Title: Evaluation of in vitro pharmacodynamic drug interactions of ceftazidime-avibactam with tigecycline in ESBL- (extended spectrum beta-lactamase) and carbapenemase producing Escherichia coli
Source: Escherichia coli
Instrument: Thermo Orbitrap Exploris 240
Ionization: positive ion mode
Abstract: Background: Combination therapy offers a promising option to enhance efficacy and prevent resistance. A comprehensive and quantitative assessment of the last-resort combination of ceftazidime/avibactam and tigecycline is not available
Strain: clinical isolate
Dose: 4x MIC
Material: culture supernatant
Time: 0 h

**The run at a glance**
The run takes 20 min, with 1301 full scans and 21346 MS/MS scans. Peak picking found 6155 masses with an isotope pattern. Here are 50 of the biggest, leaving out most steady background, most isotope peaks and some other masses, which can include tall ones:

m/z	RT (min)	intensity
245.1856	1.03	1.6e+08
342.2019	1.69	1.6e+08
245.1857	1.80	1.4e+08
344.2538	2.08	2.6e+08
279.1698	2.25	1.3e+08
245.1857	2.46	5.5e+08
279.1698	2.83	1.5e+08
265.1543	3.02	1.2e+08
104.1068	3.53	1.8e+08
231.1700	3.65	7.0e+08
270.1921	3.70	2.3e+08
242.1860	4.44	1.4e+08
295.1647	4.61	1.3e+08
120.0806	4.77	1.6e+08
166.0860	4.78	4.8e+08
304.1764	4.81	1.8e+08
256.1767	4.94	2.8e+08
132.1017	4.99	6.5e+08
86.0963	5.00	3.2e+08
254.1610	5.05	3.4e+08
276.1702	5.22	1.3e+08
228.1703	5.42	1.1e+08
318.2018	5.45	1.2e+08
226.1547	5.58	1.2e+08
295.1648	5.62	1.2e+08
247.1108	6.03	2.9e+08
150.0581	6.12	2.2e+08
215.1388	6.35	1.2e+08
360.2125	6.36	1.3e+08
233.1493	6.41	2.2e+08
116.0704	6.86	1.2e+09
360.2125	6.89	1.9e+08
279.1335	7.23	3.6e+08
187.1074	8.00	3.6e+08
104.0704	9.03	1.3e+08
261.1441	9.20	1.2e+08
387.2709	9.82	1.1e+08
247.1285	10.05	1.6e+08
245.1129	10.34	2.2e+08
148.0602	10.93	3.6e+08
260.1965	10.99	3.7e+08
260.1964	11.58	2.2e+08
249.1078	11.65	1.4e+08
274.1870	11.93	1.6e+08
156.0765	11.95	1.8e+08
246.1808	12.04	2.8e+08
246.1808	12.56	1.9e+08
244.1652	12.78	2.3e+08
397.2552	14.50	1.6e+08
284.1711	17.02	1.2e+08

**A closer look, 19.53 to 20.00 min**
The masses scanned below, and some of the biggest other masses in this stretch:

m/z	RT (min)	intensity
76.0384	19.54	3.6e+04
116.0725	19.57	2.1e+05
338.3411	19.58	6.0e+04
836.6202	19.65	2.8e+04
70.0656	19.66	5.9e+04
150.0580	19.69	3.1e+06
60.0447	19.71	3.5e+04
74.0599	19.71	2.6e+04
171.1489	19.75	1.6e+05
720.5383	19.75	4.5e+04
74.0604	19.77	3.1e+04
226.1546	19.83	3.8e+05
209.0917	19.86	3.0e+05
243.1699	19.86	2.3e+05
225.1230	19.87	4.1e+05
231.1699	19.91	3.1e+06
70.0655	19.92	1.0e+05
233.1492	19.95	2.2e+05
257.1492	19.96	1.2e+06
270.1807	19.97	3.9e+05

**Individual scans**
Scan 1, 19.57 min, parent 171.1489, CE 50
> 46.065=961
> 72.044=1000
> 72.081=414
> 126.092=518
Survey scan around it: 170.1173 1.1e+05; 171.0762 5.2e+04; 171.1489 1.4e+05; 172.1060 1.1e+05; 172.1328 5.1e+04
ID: Ion C9H19N2O+, likely [M+H]+ of C9H18N2O; structure open. (p = 0.91).
Peak assignments: 126.092 = C7H12NO+; 72.081 = C4H10N+; 72.044 = C3H6NO+; 46.065 = C2H8N+

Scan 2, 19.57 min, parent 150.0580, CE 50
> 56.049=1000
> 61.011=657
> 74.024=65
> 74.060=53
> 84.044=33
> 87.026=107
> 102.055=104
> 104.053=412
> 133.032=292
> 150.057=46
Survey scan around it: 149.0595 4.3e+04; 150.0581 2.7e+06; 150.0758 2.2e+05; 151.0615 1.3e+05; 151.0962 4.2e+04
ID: Neutral formula C5H11NO2S ([M+H]+); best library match Methionine, SMILES CSCCC(N)C(=O)O.
Peak assignments: 150.057 = C5H12NO2S+ (precursor); 133.032 = C5H9O2S+; 104.053 = C4H10NS+; 102.055 = C4H8NO2+; 87.026 = C4H7S+; 84.044 = C4H6NO+; 74.060 = C3H8NO+; 74.024 = C2H4NO2+; 61.011 = C2H5S+; 56.049 = C3H6N+

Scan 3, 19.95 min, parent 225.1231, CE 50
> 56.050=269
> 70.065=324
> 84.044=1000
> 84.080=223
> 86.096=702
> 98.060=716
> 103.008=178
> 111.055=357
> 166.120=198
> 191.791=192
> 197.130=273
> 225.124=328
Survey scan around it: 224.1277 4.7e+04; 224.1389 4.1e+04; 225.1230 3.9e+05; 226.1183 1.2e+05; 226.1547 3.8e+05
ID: The ion is C11H17N2O3+. (p = 1.00).
Peak assignments: 225.124 = C11H17N2O3+ (precursor); 111.055 = C5H7N2O+; 98.060 = C5H8NO+; 86.096 = C5H12N+; 84.080 = C5H10N+; 84.044 = C4H6NO+; 70.065 = C4H8N+; 56.050 = C3H6N+

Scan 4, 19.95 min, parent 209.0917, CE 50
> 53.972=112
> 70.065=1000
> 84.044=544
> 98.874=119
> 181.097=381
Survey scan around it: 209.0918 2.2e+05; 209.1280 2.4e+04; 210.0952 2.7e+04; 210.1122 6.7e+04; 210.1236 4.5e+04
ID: The ion is C10H13N2O3+. (p = 1.00).
Peak assignments: 181.097 = C9H13N2O2+; 84.044 = C4H6NO+; 70.065 = C4H8N+
Possible structures (probability): 1,7-diazatricyclo[7.3.0.03,7]dodecane-2,6,8-trione, O=C1C2CCC(=O)N2C(=O)C2CCCN12 as [M+H]+ (0.21); Cyclo(Pro-Glu), O=C(O)CCC1NC(=O)C2CCCN2C1=O as [M+H-H2O]+ (0.10); PyroGlu-Pro, O=C1CCC(C(=O)N2CCCC2C(=O)O)N1 as [M+H-H2O]+ (0.06); not listed (0.63)

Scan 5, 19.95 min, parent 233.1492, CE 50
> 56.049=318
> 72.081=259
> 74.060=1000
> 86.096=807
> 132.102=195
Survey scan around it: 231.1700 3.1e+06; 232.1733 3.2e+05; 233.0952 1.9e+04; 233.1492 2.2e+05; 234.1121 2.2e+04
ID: Thr-Ile, CCC(C)C(NC(=O)C(N)C(C)O)C(=O)O or a close isomer (C10H20N2O4, [M+H]+). (p = 0.93).
Peak assignments: 132.102 = C6H14NO2+; 86.096 = C5H12N+; 74.060 = C3H8NO+; 72.081 = C4H10N+; 56.049 = C3H6N+

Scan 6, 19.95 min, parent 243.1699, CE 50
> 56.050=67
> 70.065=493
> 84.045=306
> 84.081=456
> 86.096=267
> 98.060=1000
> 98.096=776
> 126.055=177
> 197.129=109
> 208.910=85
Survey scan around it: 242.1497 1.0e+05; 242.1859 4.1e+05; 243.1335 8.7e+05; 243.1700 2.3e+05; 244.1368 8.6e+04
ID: The ion is C12H23N2O3+. (p = 0.96).
Peak assignments: 197.129 = C10H17N2O2+; 126.055 = C6H8NO2+; 98.096 = C6H12N+; 98.060 = C5H8NO+; 86.096 = C5H12N+; 84.081 = C5H10N+; 84.045 = C4H6NO+; 70.065 = C4H8N+; 56.050 = C3H6N+

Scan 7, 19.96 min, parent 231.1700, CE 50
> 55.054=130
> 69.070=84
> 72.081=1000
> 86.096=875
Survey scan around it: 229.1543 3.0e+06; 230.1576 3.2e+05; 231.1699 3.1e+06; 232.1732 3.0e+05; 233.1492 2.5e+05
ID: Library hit: ValylIsoleucine; C11H22N2O3; [M+H]+; CCC(C)C(NC(=O)C(N)C(C)C)C(=O)O. Regioisomers cannot be ruled out by MS2.
Peak assignments: 86.096 = C5H12N+; 72.081 = C4H10N+; 55.054 = C4H7+

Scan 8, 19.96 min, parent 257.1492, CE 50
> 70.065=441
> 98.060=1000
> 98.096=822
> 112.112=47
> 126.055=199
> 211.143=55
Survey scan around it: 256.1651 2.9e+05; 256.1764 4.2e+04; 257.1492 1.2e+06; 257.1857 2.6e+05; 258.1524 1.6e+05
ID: The ion is C12H21N2O4+. (p = 0.90).
Peak assignments: 126.055 = C6H8NO2+; 112.112 = C7H14N+; 98.096 = C6H12N+; 98.060 = C5H8NO+; 70.065 = C4H8N+
Possible structures for C12H20N2O4 [M+H]+ (probability): CCC(C)C(NC(=O)C1CCCN1C=O)C(=O)O (in silico) (0.06); CC(C)CC(NC(=O)C1CCCN1C=O)C(=O)O (in silico) (0.04); not listed (0.90)

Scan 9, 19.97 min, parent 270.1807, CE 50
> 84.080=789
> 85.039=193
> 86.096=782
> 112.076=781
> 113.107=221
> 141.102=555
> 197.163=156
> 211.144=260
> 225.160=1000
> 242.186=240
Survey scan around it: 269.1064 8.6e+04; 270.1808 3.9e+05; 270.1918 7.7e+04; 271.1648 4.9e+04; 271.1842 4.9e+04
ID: The ion is C13H24N3O3+. (p = 0.94). Likely class: Carboxylic acids and derivatives.
Peak assignments: 242.186 = C12H24N3O2+; 225.160 = C12H21N2O2+; 211.144 = C11H19N2O2+; 141.102 = C7H13N2O+; 113.107 = C6H13N2+; 112.076 = C6H10NO+; 86.096 = C5H12N+; 85.039 = C3H5N2O+; 84.080 = C5H10N+

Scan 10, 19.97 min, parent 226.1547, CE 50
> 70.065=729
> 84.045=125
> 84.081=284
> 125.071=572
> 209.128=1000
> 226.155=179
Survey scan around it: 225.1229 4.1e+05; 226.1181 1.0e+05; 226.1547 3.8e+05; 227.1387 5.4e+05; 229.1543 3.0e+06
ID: The ion is C11H20N3O2+. (p = 0.99).
Peak assignments: 226.155 = C11H20N3O2+ (precursor); 209.128 = C11H17N2O2+; 125.071 = C6H9N2O+; 84.081 = C5H10N+; 84.045 = C4H6NO+; 70.065 = C4H8N+

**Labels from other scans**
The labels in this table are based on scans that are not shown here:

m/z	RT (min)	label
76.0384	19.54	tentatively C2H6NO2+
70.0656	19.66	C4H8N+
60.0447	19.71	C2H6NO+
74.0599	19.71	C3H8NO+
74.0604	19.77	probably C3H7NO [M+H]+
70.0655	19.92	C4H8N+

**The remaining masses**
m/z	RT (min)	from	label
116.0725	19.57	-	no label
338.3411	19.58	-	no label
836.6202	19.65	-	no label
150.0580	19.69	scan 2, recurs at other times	putatively Methionine, C5H11NO2S [M+H]+ (perhaps background, or a peak's tail)
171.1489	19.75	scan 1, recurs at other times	probably C9H18N2O [M+H]+ (perhaps background, or a peak's tail)
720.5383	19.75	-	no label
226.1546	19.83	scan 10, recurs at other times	C11H20N3O2+ (perhaps background, or a peak's tail)
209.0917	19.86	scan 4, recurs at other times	C10H13N2O3+ (perhaps background, or a peak's tail)
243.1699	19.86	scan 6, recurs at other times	C12H23N2O3+ (perhaps background, or a peak's tail)
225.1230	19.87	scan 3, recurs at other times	C11H17N2O3+ (perhaps background, or a peak's tail)
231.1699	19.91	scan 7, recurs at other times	putatively ValylIsoleucine or an isomer, C11H22N2O3 [M+H]+ (perhaps background, or a peak's tail)
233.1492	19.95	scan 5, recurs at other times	Thr-Ile or an isomer, C10H20N2O4 [M+H]+ (perhaps background, or a peak's tail)
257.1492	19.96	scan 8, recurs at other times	C12H21N2O4+ (perhaps background, or a peak's tail)
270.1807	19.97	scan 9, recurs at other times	C13H24N3O3+ (perhaps background, or a peak's tail)